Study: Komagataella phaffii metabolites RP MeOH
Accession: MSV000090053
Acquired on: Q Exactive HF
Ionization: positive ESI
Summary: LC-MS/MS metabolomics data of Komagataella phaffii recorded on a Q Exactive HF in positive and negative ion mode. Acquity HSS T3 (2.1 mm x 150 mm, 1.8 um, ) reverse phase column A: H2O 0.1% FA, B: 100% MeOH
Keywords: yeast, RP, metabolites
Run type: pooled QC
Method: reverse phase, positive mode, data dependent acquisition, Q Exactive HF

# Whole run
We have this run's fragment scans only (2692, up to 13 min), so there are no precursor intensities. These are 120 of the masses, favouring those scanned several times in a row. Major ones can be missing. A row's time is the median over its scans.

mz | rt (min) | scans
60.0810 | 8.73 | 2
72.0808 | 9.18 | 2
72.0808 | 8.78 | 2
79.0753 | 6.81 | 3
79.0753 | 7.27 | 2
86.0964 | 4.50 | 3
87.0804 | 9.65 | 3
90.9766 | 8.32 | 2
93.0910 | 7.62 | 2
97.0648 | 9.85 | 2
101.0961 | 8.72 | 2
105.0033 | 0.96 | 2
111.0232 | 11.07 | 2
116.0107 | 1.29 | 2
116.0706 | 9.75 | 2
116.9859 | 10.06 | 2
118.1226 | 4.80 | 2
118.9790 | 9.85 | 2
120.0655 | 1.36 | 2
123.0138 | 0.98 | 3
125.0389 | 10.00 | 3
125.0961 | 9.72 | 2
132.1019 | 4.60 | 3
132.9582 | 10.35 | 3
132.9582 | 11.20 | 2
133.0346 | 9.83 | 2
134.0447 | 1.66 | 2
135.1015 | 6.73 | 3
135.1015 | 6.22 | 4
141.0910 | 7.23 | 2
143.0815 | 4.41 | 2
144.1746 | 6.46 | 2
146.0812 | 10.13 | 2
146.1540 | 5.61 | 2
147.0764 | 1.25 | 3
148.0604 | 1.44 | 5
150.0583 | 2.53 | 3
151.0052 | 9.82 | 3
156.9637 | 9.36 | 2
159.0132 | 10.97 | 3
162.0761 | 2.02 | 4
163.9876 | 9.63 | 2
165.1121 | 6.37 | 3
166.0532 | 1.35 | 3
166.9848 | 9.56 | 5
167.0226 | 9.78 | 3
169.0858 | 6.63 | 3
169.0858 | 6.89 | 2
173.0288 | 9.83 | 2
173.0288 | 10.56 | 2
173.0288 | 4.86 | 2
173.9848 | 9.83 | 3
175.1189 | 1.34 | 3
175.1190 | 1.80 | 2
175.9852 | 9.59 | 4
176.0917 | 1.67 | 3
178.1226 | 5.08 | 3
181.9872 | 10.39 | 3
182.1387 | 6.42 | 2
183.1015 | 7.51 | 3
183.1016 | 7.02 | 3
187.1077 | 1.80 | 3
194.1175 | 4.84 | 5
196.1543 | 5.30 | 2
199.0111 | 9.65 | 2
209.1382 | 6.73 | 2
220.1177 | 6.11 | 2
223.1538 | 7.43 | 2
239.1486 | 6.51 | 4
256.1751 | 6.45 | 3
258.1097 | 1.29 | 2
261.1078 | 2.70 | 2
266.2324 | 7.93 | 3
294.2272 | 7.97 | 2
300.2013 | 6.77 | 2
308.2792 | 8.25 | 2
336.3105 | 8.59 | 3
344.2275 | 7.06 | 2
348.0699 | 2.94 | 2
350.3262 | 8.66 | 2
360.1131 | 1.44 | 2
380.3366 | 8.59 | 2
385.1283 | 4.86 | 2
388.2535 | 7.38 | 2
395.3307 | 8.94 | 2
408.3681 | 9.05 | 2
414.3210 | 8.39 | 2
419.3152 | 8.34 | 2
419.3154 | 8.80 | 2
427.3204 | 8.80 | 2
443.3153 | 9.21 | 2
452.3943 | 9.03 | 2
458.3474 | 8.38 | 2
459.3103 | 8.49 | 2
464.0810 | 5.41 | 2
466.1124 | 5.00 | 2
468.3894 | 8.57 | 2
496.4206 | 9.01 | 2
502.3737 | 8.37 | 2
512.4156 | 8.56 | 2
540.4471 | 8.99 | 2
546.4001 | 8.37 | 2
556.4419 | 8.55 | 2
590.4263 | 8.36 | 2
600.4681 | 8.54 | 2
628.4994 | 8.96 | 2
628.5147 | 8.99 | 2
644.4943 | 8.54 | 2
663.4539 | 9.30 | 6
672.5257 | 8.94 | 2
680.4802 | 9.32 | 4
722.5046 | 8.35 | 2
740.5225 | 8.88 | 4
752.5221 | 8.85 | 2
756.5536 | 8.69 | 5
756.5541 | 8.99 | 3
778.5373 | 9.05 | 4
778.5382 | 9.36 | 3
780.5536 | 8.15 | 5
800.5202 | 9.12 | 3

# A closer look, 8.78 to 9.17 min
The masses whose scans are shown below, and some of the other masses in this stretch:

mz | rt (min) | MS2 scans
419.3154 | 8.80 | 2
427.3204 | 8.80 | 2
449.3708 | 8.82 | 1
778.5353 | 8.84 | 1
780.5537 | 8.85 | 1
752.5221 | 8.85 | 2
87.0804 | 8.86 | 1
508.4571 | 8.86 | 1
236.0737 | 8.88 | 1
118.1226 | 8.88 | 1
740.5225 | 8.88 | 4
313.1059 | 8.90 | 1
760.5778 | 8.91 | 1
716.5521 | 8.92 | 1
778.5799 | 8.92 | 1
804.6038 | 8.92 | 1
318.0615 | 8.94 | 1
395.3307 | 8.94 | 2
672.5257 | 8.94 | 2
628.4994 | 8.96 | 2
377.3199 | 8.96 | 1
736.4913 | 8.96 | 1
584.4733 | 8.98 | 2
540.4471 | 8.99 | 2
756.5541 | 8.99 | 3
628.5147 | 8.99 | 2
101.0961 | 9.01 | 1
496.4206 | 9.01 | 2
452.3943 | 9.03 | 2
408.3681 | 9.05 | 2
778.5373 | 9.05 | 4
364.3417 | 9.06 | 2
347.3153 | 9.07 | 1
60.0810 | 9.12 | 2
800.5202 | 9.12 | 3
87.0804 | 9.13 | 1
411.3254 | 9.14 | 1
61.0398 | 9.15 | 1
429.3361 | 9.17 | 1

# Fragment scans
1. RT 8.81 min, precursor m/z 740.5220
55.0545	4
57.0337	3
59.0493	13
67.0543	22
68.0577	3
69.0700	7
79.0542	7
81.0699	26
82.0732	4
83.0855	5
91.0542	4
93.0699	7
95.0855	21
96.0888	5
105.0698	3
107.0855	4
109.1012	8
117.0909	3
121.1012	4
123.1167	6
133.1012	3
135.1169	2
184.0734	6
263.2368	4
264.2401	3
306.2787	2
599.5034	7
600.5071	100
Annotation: Composition C41H75NO8P+; not identified further.

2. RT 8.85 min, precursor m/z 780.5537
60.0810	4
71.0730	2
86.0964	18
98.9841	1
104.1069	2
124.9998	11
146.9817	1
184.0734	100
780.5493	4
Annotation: Lipid: PC 36:5 (C44H78NO8P, [M+H]+).
Peak assignments: m/z 86.0964 C5H12N+; m/z 124.9998 C2H6O4P+; m/z 184.0734 C5H15NO4P+; m/z 780.5493 C44H79NO8P+ (precursor)

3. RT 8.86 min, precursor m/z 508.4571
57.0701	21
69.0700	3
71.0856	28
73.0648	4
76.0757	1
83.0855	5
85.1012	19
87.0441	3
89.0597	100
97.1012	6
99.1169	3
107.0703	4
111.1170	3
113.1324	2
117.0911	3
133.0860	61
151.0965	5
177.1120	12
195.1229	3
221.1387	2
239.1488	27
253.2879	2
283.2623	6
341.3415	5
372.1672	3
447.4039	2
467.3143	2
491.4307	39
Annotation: [M+NH4]+ of C28H58O6; a weak lead is 2-[2-[2-[2-(2-octadecoxyethoxy)ethoxy]ethoxy]ethoxy]ethanol, CCCCCCCCCCCCCCCCCCOCCOCCOCCOCCOCCO or something close to it. (p = 0.58). Likely class: Organooxygen compounds.
Peak assignments: m/z 57.0701 C4H9+; m/z 71.0856 C5H11+; m/z 83.0855 C6H11+; m/z 85.1012 C6H13+; m/z 97.1012 C7H13+; m/z 151.0965 C6H15O4+; m/z 239.1488 C10H23O6+; m/z 491.4307 C28H59O6+ (NH3 lost)

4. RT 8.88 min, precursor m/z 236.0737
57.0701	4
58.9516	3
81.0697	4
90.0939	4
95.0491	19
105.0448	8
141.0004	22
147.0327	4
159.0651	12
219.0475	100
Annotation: Composition C12H14NO2S+; not identified further. (p = 1.00). Likely class: Benzene and substituted derivatives.
Peak assignments: m/z 81.0697 C6H9+; m/z 95.0491 C6H7O+; m/z 141.0004 C6H5O2S+ (C6H9N lost); m/z 219.0475 C12H11O2S+ (NH3 lost)

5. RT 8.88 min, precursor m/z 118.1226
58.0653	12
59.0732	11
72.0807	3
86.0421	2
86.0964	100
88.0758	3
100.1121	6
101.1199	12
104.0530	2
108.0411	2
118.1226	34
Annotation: Composition C6H16NO+; not identified further. (p = 1.00).
Peak assignments: m/z 58.0653 C3H8N+ (C3H8O lost); m/z 86.0964 C5H12N+ (CH4O lost); m/z 100.1121 C6H14N+ (H2O lost); m/z 118.1226 C6H16NO+ (precursor)

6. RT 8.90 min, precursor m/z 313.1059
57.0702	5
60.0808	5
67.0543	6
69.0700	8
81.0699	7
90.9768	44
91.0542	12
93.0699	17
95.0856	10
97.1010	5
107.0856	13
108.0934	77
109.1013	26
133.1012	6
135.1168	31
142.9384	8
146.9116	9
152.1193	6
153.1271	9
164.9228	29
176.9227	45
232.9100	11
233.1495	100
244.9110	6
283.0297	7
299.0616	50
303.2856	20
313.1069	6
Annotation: Mass differences fit SO3 to 233.1495. Low-mass fragments fit 153.1271 C10H17O+, 135.1168 C10H15+, 133.1012 C10H13+, 109.1013 C8H13+, 107.0856 C8H11+, 97.1010 C7H13+, 95.0856 C7H11+, 93.0699 C7H9+, 91.0542 C7H7+, 81.0699 C6H9+, 69.0700 C5H9+, 67.0543 C5H7+, 60.0808 C3H10N+, 57.0702 C4H9+. No formula scored well. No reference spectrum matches.

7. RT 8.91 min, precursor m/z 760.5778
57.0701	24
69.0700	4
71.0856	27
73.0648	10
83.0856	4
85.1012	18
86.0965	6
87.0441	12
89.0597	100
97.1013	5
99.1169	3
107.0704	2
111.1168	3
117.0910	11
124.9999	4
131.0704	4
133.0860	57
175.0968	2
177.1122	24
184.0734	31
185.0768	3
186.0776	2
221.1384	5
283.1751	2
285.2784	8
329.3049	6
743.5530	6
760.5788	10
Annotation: Low-mass fragments fit 133.0860 C6H13O3+, 117.0910 C6H13O2+, 97.1013 C7H13+, 89.0597 C4H9O2+, 87.0441 C4H7O2+, 86.0965 C5H12N+, 85.1012 C6H13+, 73.0648 C4H9O+, 71.0856 C5H11+, 57.0701 C4H9+. No formula scored well. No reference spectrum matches.

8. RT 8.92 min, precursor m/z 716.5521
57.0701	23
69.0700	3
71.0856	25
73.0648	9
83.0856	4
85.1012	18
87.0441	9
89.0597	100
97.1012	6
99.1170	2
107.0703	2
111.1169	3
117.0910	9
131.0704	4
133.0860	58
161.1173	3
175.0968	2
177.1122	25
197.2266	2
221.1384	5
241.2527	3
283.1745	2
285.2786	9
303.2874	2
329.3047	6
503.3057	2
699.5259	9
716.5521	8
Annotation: [M+NH4]+ of C36H74O12; a weak lead is CCCCCCCCCCCCCCOCCOCCOCCOCCOCCOCCOCCOCCOCCOCCOCCO or something close to it. (p = 0.55). Likely class: Organooxygen compounds.
Peak assignments: m/z 57.0701 C4H9+; m/z 71.0856 C5H11+; m/z 73.0648 C4H9O+; m/z 85.1012 C6H13+; m/z 87.0441 C4H7O2+; m/z 89.0597 C4H9O2+; m/z 97.1012 C7H13+; m/z 117.0910 C6H13O2+; m/z 133.0860 C6H13O3+; m/z 177.1122 C8H17O4+; m/z 221.1384 C10H21O5+; m/z 285.2786 C18H37O2+; m/z 329.3047 C20H41O3+; m/z 699.5259 C36H75O12+ (NH3 lost); m/z 716.5521 C36H78NO12+ (precursor)

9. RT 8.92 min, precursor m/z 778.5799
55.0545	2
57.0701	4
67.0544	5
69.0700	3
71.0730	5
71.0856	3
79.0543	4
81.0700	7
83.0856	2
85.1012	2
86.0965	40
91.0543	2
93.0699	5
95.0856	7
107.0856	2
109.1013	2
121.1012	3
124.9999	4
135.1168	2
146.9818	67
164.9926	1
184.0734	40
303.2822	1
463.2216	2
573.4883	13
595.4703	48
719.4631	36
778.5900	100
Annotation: Low-mass fragments fit 95.0856 C7H11+, 93.0699 C7H9+, 86.0965 C5H12N+, 81.0700 C6H9+, 79.0543 C6H7+, 67.0544 C5H7+, 57.0701 C4H9+. No formula scored well. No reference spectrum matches.

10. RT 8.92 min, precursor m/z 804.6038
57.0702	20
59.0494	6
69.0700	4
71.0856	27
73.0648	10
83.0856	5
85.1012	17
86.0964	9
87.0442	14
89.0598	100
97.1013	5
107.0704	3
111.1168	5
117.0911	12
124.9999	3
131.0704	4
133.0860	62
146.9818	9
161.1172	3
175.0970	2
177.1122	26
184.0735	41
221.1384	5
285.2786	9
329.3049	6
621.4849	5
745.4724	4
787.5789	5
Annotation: Low-mass fragments fit 133.0860 C6H13O3+, 117.0911 C6H13O2+, 97.1013 C7H13+, 89.0598 C4H9O2+, 87.0442 C4H7O2+, 86.0964 C5H12N+, 85.1012 C6H13+, 73.0648 C4H9O+, 71.0856 C5H11+, 59.0494 C3H7O+, 57.0702 C4H9+. No formula scored well. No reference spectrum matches.

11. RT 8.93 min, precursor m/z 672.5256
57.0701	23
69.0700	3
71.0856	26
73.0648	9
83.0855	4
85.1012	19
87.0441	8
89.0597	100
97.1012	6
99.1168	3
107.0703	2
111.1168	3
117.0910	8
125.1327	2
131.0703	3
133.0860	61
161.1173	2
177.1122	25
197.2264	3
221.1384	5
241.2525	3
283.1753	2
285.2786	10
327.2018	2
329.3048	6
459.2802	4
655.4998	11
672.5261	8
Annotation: [M+NH4]+ of C34H70O11; a weak lead is CCCCCCCCCCCCCCOCCOCCOCCOCCOCCOCCOCCOCCOCCOCCO or something close to it. (p = 0.59). Likely class: Organooxygen compounds.
Peak assignments: m/z 57.0701 C4H9+; m/z 71.0856 C5H11+; m/z 73.0648 C4H9O+; m/z 83.0855 C6H11+; m/z 85.1012 C6H13+; m/z 87.0441 C4H7O2+; m/z 89.0597 C4H9O2+; m/z 97.1012 C7H13+; m/z 117.0910 C6H13O2+; m/z 133.0860 C6H13O3+; m/z 177.1122 C8H17O4+; m/z 221.1384 C10H21O5+; m/z 285.2786 C18H37O2+; m/z 329.3048 C20H41O3+; m/z 459.2802 C20H43O11+; m/z 655.4998 C34H71O11+ (NH3 lost); m/z 672.5261 C34H74NO11+ (precursor)

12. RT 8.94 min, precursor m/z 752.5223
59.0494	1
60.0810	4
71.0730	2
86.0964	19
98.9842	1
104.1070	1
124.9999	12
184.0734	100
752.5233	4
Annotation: [M+H]+ of PC 34:5, C42H74NO8P (rule-based lipid annotation).
Peak assignments: m/z 86.0964 C5H12N+; m/z 124.9999 C2H6O4P+; m/z 184.0734 C5H15NO4P+; m/z 752.5233 C42H75NO8P+ (precursor)

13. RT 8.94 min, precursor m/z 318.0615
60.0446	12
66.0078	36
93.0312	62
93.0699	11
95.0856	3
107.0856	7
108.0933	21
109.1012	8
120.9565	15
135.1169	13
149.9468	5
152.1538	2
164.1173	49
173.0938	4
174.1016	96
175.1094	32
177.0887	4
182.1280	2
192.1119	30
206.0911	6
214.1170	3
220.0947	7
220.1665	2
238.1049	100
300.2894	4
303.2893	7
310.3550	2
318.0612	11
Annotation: Mass differences fit SO3 to 238.1049. Low-mass fragments fit 109.1012 C8H13+, 107.0856 C8H11+, 93.0699 C7H9+, 60.0446 C2H6NO+. Ranked ion formulas (unconfirmed): C10H17NNaO7S+, score 0.33. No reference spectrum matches.

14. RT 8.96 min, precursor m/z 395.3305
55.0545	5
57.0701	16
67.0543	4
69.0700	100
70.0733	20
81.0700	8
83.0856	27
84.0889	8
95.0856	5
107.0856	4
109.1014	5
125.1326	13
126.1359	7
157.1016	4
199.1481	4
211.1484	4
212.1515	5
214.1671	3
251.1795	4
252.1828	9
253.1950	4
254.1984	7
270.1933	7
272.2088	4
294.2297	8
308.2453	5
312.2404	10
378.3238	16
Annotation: Ion formula probably C28H43O+. (p = 0.77).
Peak assignments: m/z 55.0545 C4H7+; m/z 57.0701 C4H9+; m/z 69.0700 C5H9+; m/z 81.0700 C6H9+; m/z 83.0856 C6H11+; m/z 95.0856 C7H11+; m/z 109.1014 C8H13+; m/z 125.1326 C9H17+; m/z 157.1016 C12H13+; m/z 199.1481 C15H19+; m/z 211.1484 C16H19+; m/z 251.1795 C19H23+
Chance of each structure for C28H42O [M+H]+: CC(C)C(C)C=CC(C)C1CC=C2C3=C(CCC21C)C1(C)CCC(O)CC1=CC3: 0.20; other: 0.80

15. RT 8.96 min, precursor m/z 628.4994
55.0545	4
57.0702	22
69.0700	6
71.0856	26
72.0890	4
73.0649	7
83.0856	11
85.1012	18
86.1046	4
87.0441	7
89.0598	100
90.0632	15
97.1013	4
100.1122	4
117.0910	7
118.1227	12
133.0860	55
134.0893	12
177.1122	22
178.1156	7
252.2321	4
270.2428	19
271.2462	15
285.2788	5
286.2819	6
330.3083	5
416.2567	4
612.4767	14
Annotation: Composition C32H70NO10+; not identified further. (p = 0.99). Likely class: Organooxygen compounds.
Peak assignments: m/z 57.0702 C4H9+; m/z 69.0700 C5H9+; m/z 71.0856 C5H11+; m/z 73.0649 C4H9O+; m/z 83.0856 C6H11+; m/z 85.1012 C6H13+; m/z 87.0441 C4H7O2+; m/z 89.0598 C4H9O2+; m/z 97.1013 C7H13+; m/z 117.0910 C6H13O2+; m/z 133.0860 C6H13O3+; m/z 177.1122 C8H17O4+; m/z 252.2321 C16H30NO+; m/z 270.2428 C16H32NO2+; m/z 285.2788 C18H37O2+

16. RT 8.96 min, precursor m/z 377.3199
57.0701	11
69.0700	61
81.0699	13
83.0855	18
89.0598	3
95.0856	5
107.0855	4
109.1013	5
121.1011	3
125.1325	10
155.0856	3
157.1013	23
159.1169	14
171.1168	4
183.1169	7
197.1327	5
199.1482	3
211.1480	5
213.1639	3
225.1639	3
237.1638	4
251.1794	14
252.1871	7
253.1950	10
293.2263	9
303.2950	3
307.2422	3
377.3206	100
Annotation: Composition C28H41+; not identified further. (p = 1.00). Likely class: Steroids and steroid derivatives.
Peak assignments: m/z 57.0701 C4H9+; m/z 69.0700 C5H9+; m/z 81.0699 C6H9+; m/z 83.0855 C6H11+; m/z 95.0856 C7H11+; m/z 107.0855 C8H11+; m/z 109.1013 C8H13+; m/z 121.1011 C9H13+; m/z 125.1325 C9H17+; m/z 155.0856 C12H11+; m/z 157.1013 C12H13+; m/z 159.1169 C12H15+; m/z 171.1168 C13H15+; m/z 183.1169 C14H15+; m/z 197.1327 C15H17+; m/z 199.1482 C15H19+; m/z 211.1480 C16H19+; m/z 213.1639 C16H21+; m/z 225.1639 C17H21+; m/z 237.1638 C18H21+; m/z 251.1794 C19H23+; m/z 252.1871 C19H24+•; m/z 253.1950 C19H25+; m/z 293.2263 C22H29+ (C6H12 lost); m/z 307.2422 C23H31+ (C5H10 lost); m/z 377.3206 C28H41+ (precursor)

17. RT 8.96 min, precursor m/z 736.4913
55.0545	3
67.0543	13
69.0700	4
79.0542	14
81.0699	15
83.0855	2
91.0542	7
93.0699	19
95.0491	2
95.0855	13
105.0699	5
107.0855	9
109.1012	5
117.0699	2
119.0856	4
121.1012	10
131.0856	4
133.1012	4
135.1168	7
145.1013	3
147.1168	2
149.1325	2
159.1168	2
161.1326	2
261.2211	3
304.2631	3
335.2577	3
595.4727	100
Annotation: Lipid: PE 36:6 (C41H70NO8P, [M+H]+).
Peak assignments: m/z 67.0543 C5H7+; m/z 69.0700 C5H9+; m/z 79.0542 C6H7+; m/z 81.0699 C6H9+; m/z 91.0542 C7H7+; m/z 93.0699 C7H9+; m/z 95.0855 C7H11+; m/z 105.0699 C8H9+; m/z 107.0855 C8H11+; m/z 109.1012 C8H13+; m/z 119.0856 C9H11+; m/z 121.1012 C9H13+; m/z 135.1168 C10H15+; m/z 595.4727 C39H63O4+

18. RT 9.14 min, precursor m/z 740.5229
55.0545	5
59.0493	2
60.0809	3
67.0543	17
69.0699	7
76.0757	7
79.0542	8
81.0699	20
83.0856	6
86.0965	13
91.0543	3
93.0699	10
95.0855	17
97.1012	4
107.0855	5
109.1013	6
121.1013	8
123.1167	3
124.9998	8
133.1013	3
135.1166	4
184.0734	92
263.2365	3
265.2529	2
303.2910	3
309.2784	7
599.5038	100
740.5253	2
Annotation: Composition C41H75NO8P+; not identified further. (p = 1.00). Likely class: Glycerophospholipids.
Peak assignments: m/z 55.0545 C4H7+; m/z 67.0543 C5H7+; m/z 69.0699 C5H9+; m/z 76.0757 C3H10NO+; m/z 79.0542 C6H7+; m/z 81.0699 C6H9+; m/z 83.0856 C6H11+; m/z 86.0965 C5H12N+; m/z 93.0699 C7H9+; m/z 95.0855 C7H11+; m/z 107.0855 C8H11+; m/z 109.1013 C8H13+; m/z 121.1013 C9H13+; m/z 124.9998 C2H6O4P+; m/z 184.0734 C5H15NO4P+; m/z 309.2784 C20H37O2+; m/z 599.5038 C39H67O4+; m/z 740.5253 C41H75NO8P+ (precursor)

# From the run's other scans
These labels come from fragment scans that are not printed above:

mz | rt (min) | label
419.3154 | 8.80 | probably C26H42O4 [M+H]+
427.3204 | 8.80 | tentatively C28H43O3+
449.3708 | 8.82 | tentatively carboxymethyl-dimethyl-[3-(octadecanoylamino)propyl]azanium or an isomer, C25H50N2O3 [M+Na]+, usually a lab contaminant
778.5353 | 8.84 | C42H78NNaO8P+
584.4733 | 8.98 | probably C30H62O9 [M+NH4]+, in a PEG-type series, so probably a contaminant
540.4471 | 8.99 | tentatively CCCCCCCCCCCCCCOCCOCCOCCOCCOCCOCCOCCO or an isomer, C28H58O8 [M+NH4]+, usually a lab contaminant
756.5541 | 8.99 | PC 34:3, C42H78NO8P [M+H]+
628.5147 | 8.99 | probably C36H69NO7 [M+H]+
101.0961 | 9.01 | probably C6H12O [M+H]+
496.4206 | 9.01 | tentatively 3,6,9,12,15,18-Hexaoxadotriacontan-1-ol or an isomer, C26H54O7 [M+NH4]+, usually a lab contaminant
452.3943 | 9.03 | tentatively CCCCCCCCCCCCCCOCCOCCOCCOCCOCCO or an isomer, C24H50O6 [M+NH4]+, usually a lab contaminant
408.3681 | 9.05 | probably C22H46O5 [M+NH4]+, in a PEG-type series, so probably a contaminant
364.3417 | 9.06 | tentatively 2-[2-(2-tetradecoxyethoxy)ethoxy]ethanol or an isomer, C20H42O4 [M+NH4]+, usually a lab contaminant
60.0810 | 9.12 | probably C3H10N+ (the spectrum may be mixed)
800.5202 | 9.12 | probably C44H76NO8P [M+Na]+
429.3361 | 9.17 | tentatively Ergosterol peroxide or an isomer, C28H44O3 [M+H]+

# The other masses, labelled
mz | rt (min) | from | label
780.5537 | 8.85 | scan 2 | PC 36:5, C44H78NO8P [M+H]+
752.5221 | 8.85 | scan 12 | PC 34:5, C42H74NO8P [M+H]+
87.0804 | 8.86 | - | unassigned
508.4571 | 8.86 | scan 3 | tentatively 2-[2-[2-[2-(2-octadecoxyethoxy)ethoxy]ethoxy]ethoxy]ethanol or an isomer, C28H58O6 [M+NH4]+, usually a lab contaminant
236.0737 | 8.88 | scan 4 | C12H14NO2S+
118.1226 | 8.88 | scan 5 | C6H16NO+
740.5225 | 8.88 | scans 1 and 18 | probably C41H75NO8P+
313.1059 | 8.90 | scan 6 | unassigned
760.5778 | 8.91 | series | probably a PEG-type polymer or detergent, one of a series 44.026 Da apart in neutral mass
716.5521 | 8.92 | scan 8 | tentatively CCCCCCCCCCCCCCOCCOCCOCCOCCOCCOCCOCCOCCOCCOCCOCCO or an isomer, C36H74O12 [M+NH4]+, usually a lab contaminant
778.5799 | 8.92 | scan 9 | unassigned
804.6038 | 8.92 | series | probably a PEG-type polymer or detergent, one of a series 44.026 Da apart in neutral mass
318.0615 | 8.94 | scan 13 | unassigned
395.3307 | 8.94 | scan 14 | tentatively C28H43O+
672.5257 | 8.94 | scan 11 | tentatively CCCCCCCCCCCCCCOCCOCCOCCOCCOCCOCCOCCOCCOCCOCCO or an isomer, C34H70O11 [M+NH4]+, usually a lab contaminant
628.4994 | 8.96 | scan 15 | C32H70NO10+, in a PEG-type series, so probably a contaminant
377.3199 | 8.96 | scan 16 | C28H41+
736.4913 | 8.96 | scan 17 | PE 36:6, C41H70NO8P [M+H]+
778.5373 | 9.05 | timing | probably [M+Na]+ of the molecule that gives 756.5541 (PC 34:3)
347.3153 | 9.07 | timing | probably [M+H]+ of the molecule that gives 364.3417 (tentatively 2-[2-(2-tetradecoxyethoxy)ethoxy]ethanol or an isomer), usually a lab contaminant
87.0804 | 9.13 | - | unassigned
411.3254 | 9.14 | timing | probably [M+H-H2O]+ of the molecule that gives 429.3361 (tentatively Ergosterol peroxide or an isomer)
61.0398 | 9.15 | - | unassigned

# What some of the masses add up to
- At 8.99 min, 2 masses probably come from one molecule, PC 34:3 (C42H78NO8P): 756.5541 [M+H]+ and 778.5373 [M+Na]+.
- At 9.06 min, 2 masses probably come from one molecule, tentatively 2-[2-(2-tetradecoxyethoxy)ethoxy]ethanol or an isomer (C20H42O4), usually a lab contaminant: 364.3417 [M+NH4]+ and 347.3153 [M+H]+.
- At 9.17 min, 2 masses probably come from one molecule, tentatively Ergosterol peroxide or an isomer (C28H44O3): 429.3361 [M+H]+ and 411.3254 [M+H-H2O]+.